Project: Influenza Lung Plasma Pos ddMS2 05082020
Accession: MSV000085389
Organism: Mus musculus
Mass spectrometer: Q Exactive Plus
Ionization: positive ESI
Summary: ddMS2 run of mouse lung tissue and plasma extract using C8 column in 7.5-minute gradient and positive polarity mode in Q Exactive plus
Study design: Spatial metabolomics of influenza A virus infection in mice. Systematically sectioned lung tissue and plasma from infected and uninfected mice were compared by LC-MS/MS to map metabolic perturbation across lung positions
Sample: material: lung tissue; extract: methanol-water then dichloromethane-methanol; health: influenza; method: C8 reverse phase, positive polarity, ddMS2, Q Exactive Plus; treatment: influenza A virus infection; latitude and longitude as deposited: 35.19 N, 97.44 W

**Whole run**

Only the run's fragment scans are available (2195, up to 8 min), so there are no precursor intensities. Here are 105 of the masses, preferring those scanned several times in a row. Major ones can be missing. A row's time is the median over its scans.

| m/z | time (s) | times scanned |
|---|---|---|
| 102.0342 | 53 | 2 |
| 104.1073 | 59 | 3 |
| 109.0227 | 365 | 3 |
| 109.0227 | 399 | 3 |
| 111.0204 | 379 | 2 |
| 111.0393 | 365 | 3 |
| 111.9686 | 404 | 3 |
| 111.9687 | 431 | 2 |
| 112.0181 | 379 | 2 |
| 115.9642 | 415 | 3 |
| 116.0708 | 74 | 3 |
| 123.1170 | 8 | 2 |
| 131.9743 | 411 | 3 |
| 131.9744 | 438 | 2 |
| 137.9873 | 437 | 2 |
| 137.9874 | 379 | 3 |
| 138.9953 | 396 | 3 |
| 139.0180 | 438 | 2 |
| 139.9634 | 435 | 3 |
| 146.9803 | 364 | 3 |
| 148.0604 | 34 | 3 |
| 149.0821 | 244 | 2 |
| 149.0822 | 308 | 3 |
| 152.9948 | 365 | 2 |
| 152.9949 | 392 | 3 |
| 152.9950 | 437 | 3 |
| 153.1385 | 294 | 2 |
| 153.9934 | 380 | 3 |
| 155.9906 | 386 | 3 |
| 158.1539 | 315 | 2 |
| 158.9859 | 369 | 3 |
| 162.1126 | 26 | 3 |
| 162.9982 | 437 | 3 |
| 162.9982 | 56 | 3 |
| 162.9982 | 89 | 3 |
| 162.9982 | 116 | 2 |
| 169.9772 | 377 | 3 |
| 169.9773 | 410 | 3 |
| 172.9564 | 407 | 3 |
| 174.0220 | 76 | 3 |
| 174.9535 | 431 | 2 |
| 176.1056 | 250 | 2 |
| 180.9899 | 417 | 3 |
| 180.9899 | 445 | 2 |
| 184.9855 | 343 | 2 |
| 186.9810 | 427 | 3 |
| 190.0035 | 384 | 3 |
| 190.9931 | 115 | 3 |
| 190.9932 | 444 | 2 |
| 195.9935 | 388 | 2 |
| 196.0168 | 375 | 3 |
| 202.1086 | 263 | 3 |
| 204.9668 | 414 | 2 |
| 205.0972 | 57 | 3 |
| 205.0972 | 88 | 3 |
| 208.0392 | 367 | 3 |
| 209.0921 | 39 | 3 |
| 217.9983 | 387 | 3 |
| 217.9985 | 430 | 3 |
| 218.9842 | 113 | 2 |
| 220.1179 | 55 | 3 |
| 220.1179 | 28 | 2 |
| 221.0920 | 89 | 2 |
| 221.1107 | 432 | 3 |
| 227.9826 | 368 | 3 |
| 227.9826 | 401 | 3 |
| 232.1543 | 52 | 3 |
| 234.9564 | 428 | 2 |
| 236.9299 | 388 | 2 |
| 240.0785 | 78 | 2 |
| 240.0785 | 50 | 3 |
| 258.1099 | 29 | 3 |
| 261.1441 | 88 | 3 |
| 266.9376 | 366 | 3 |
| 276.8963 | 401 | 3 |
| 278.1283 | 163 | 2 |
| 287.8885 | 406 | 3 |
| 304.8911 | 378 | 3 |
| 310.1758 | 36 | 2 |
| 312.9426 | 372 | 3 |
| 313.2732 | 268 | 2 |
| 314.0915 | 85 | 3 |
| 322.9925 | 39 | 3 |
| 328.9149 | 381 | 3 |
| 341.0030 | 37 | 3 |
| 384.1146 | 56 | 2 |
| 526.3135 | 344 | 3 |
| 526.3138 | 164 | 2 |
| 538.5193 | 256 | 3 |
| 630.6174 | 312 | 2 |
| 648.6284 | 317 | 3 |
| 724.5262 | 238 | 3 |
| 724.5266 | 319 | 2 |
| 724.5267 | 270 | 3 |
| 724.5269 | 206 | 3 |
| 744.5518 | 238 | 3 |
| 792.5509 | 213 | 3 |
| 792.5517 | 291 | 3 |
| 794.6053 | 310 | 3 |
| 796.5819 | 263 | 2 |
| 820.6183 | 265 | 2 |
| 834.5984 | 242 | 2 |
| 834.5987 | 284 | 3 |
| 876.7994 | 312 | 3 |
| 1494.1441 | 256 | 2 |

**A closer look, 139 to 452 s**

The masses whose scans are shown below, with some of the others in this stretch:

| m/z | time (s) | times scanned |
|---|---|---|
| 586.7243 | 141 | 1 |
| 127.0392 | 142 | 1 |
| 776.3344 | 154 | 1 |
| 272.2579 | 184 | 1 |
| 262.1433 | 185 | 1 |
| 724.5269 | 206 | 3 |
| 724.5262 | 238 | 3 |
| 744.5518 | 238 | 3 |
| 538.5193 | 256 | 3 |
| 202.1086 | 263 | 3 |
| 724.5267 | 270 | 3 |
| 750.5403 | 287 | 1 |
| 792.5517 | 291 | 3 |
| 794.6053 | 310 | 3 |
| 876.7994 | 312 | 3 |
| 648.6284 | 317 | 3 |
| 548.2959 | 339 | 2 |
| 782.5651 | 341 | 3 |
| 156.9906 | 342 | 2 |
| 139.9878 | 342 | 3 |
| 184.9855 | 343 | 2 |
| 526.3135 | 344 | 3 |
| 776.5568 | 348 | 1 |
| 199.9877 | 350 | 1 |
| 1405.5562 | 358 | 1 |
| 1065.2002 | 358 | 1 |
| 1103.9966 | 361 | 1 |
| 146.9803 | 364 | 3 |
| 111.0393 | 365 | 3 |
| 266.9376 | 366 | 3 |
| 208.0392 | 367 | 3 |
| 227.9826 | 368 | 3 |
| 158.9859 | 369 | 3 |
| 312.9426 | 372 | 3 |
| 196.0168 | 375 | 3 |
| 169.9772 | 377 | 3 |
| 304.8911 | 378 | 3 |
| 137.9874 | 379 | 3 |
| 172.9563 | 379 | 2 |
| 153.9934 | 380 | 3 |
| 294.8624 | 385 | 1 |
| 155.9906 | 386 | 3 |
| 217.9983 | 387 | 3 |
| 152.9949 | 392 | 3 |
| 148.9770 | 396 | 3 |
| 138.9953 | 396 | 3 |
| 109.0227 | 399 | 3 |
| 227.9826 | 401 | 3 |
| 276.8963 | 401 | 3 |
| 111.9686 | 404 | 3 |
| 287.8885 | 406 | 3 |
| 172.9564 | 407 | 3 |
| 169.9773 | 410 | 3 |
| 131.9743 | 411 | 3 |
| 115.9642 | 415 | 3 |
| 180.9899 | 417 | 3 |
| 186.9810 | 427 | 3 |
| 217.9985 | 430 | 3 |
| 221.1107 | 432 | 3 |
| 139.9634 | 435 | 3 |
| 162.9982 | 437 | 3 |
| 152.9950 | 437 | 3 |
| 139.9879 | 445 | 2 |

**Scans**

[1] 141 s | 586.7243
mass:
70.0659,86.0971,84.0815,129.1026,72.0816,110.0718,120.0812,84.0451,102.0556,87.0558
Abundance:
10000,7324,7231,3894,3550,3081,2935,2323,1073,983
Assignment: Fragments with one fitting formula: 129.1026 C6H13N2O+, 120.0812 C8H10N+, 110.0718 C5H8N3+, 102.0556 C4H8NO2+, 87.0558 C3H7N2O+, 86.0971 C5H12N+, 84.0815 C5H10N+, 84.0451 C4H6NO+, 72.0816 C4H10N+, 70.0659 C4H8N+. Commonly read as 120.0812 (phenylalanine immonium), 110.0718 (histidine immonium), 84.0815 (lysine or pipecolate immonium), though other structures fit.

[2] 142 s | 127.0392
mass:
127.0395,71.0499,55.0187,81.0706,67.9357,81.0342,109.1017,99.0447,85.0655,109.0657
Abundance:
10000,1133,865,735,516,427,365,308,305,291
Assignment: Composition C6H7O3+; not identified further. (p = 0.96).
Peak formulas, by exact mass: 55.0187 C3H3O+ (C3H4O2 lost); 71.0499 C4H7O+ (C2O2 lost); 81.0342 C5H5O+ (CH2O2 lost); 99.0447 C5H7O2+ (CO lost); 127.0395 C6H7O3+ precursor

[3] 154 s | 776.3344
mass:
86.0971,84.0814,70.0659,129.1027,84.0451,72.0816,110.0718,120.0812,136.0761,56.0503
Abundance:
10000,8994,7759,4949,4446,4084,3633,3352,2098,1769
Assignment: Fragments with one fitting formula: 136.0761 C8H10NO+, 129.1027 C6H13N2O+, 120.0812 C8H10N+, 110.0718 C5H8N3+, 86.0971 C5H12N+, 84.0814 C5H10N+, 84.0451 C4H6NO+, 72.0816 C4H10N+, 70.0659 C4H8N+, 56.0503 C3H6N+. Commonly read as 136.0761 (tyrosine immonium), 120.0812 (phenylalanine immonium), 110.0718 (histidine immonium), though other structures fit.

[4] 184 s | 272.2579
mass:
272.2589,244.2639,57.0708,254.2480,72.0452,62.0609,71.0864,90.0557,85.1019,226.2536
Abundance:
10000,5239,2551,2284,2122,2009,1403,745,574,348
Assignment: C16H34NO2+; most likely C16H33NO2 as [M+H]+. No structure assigned. (p = 0.88).
Peak formulas, by exact mass: 57.0708 C4H9+; 62.0609 C2H8NO+; 71.0864 C5H11+; 72.0452 C3H6NO+; 85.1019 C6H13+; 90.0557 C3H8NO2+; 226.2536 C15H32N+ (CH2O2 lost); 244.2639 C15H34NO+ (CO lost); 272.2589 C16H34NO2+ precursor

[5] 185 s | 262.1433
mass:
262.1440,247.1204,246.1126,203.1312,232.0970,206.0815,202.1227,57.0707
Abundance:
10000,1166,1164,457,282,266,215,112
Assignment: C15H20NO3+; most likely C15H19NO3 as [M+H]+. No structure assigned.

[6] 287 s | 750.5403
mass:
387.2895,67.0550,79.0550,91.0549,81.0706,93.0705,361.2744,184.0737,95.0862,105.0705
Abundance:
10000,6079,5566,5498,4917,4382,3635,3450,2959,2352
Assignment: Composition C43H77NO7P+; not identified further. (p = 0.96). Class: Glycerophospholipids.
Peak formulas, by exact mass: 67.0550 C5H7+; 79.0550 C6H7+; 81.0706 C6H9+; 91.0549 C7H7+; 93.0705 C7H9+; 95.0862 C7H11+; 105.0705 C8H9+; 184.0737 C5H15NO4P+; 361.2744 C23H37O3+

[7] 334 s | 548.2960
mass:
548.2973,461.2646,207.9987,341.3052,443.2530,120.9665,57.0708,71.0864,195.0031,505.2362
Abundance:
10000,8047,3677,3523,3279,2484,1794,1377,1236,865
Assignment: Composition C24H48NNaO9P+; not identified further.

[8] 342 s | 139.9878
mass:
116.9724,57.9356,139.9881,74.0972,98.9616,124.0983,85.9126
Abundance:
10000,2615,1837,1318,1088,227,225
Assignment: Likely inorganic or metal-containing ion. A better scan would help confirm this. (p = 0.78)

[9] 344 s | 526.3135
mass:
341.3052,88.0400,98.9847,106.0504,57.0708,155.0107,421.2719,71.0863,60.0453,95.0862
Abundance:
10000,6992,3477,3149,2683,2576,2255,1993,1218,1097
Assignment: Composition C24H49NO9P+; not identified further. (p = 1.00). Class: Glycerophospholipids.
Peak formulas, by exact mass: 57.0708 C4H9+; 60.0453 C2H6NO+; 71.0863 C5H11+; 88.0400 C3H6NO2+; 95.0862 C7H11+; 98.9847 H4O4P+; 106.0504 C3H8NO3+; 155.0107 C3H8O5P+; 421.2719 C21H42O6P+

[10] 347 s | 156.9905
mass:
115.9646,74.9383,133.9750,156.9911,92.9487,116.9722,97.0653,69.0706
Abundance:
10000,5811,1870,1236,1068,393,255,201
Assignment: Likely inorganic or metal-containing ion. (p = 0.80)

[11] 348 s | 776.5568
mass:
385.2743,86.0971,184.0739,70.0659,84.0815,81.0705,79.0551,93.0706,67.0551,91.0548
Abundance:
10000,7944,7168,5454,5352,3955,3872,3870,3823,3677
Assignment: Tentative composition C45H79NO7P+. (p = 0.80).
Peak formulas, by exact mass: 67.0551 C5H7+; 70.0659 C4H8N+; 79.0551 C6H7+; 81.0705 C6H9+; 84.0815 C5H10N+; 86.0971 C5H12N+; 91.0548 C7H7+; 93.0706 C7H9+; 184.0739 C5H15NO4P+

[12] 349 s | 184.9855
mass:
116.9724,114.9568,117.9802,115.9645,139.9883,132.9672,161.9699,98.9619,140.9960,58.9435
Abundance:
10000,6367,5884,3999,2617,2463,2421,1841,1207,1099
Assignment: Likely inorganic or metal-containing ion. (p = 0.80)

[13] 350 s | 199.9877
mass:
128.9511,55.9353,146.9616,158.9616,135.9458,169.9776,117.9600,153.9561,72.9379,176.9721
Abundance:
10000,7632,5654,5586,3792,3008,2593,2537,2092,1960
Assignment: Likely inorganic or metal-containing ion. (p = 0.80)

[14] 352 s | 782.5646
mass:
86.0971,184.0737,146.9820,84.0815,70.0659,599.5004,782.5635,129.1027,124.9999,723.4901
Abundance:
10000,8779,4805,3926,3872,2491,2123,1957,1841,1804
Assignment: Composition C42H82NNaO8P+; not identified further. (p = 0.91). Class: Glycerophospholipids. A better scan would help confirm this.
Peak formulas, by exact mass: 70.0659 C4H8N+; 84.0815 C5H10N+; 86.0971 C5H12N+; 146.9820 C2H5NaO4P+; 782.5635 C42H82NNaO8P+ precursor

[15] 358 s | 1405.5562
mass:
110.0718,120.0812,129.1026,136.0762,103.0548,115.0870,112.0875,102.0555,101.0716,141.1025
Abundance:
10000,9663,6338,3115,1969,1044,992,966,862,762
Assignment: Fragments with one fitting formula: 136.0762 C8H10NO+, 129.1026 C6H13N2O+, 120.0812 C8H10N+, 115.0870 C5H11N2O+, 112.0875 C5H10N3+, 110.0718 C5H8N3+, 103.0548 C8H7+, 102.0555 C4H8NO2+, 101.0716 C4H9N2O+. Commonly read as 136.0762 (tyrosine immonium), 120.0812 (phenylalanine immonium), 110.0718 (histidine immonium), though other structures fit.

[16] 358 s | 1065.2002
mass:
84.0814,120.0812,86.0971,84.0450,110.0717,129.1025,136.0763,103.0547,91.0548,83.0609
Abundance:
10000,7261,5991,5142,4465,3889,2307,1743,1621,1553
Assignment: Fragments with one fitting formula: 136.0763 C8H10NO+, 120.0812 C8H10N+, 110.0717 C5H8N3+, 103.0547 C8H7+, 91.0548 C7H7+, 86.0971 C5H12N+, 84.0814 C5H10N+, 84.0450 C4H6NO+, 83.0609 C4H7N2+. Commonly read as 136.0763 (tyrosine immonium), 120.0812 (phenylalanine immonium), 110.0717 (histidine immonium), though other structures fit.

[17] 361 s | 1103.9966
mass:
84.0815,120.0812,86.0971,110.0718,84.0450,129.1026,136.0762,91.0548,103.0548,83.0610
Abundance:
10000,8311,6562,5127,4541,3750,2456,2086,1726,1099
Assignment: Fragments with one fitting formula: 136.0762 C8H10NO+, 129.1026 C6H13N2O+, 120.0812 C8H10N+, 110.0718 C5H8N3+, 103.0548 C8H7+, 91.0548 C7H7+, 86.0971 C5H12N+, 84.0815 C5H10N+, 84.0450 C4H6NO+, 83.0610 C4H7N2+. Commonly read as 136.0762 (tyrosine immonium), 120.0812 (phenylalanine immonium), 110.0718 (histidine immonium), though other structures fit.

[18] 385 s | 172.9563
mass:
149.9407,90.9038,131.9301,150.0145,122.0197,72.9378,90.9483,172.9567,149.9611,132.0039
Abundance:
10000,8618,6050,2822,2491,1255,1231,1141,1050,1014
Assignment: Likely inorganic or metal-containing ion. (p = 0.80)

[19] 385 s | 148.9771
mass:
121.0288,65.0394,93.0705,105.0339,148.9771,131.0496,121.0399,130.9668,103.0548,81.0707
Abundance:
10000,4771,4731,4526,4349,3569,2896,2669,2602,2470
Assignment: Likely inorganic or metal-containing ion. A better scan would help confirm this. (p = 0.77)

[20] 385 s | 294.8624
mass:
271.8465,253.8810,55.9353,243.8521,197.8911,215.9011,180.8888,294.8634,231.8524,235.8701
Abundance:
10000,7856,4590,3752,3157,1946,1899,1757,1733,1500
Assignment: Likely inorganic or metal-containing ion. (p = 0.80)

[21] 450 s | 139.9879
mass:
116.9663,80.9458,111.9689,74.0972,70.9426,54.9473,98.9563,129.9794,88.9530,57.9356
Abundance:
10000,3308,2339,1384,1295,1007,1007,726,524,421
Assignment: Likely inorganic or metal-containing ion. (p = 0.80)

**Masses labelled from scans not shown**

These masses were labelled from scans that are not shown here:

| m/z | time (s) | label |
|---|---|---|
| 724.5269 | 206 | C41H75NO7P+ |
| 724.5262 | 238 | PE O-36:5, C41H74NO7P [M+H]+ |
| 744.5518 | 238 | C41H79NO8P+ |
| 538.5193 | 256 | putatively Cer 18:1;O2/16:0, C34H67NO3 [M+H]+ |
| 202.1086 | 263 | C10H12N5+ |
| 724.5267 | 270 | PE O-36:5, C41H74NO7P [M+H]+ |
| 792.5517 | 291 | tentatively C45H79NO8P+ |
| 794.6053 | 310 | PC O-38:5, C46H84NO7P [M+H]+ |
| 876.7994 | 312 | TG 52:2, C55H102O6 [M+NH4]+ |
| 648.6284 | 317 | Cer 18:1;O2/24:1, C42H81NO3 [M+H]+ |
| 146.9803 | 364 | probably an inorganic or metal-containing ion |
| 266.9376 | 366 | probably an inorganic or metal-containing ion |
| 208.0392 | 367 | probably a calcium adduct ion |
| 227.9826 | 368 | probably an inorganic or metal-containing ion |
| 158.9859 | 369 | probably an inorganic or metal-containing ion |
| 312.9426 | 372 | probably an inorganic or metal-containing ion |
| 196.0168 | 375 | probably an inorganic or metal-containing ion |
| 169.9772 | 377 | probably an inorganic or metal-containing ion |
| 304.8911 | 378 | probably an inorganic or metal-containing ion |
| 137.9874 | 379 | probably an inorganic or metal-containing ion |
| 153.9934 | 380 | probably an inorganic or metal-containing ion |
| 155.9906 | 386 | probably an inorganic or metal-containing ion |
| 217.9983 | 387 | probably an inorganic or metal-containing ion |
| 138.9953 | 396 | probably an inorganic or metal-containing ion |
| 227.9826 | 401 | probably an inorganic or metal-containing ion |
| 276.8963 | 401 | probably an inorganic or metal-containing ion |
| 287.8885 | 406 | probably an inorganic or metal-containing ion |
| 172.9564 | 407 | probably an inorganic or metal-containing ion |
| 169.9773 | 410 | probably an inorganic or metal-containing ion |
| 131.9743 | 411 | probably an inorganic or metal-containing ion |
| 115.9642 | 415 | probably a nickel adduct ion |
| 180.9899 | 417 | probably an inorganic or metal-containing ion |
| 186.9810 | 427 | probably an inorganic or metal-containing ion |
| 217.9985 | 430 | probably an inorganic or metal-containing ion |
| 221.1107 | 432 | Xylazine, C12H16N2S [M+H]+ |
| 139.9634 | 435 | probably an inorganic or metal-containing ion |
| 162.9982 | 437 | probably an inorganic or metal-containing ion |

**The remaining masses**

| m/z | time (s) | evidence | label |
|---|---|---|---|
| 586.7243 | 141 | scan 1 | unknown |
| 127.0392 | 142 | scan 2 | C6H7O3+ |
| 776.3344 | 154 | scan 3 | unknown |
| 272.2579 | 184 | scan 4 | probably C16H33NO2 [M+H]+ |
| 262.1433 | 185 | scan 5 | probably C15H19NO3 [M+H]+ |
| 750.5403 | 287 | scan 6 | C43H77NO7P+ |
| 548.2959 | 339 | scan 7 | probably C24H48NNaO9P+ |
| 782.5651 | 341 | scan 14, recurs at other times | probably C42H82NNaO8P+ (perhaps background, or a peak's tail) |
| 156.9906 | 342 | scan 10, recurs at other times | probably an inorganic or metal-containing ion (perhaps background, or a peak's tail) |
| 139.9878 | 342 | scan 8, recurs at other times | probably an inorganic or metal-containing ion (perhaps background, or a peak's tail) |
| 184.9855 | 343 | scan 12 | probably an inorganic or metal-containing ion |
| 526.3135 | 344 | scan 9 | C24H49NO9P+ |
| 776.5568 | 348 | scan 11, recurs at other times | tentatively C45H79NO7P+ (perhaps background, or a peak's tail) |
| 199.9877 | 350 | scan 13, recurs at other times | probably an inorganic or metal-containing ion (perhaps background, or a peak's tail) |
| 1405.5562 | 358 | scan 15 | unknown |
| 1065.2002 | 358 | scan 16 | unknown |
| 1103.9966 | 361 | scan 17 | unknown |
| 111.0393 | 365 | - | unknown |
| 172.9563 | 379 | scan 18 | probably an inorganic or metal-containing ion |
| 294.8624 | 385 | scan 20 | probably an inorganic or metal-containing ion |
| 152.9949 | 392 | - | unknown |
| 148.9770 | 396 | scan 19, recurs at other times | probably an inorganic or metal-containing ion (perhaps background, or a peak's tail) |
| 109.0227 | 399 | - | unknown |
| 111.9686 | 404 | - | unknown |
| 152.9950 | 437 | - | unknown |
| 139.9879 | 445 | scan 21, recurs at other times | probably an inorganic or metal-containing ion (perhaps background, or a peak's tail) |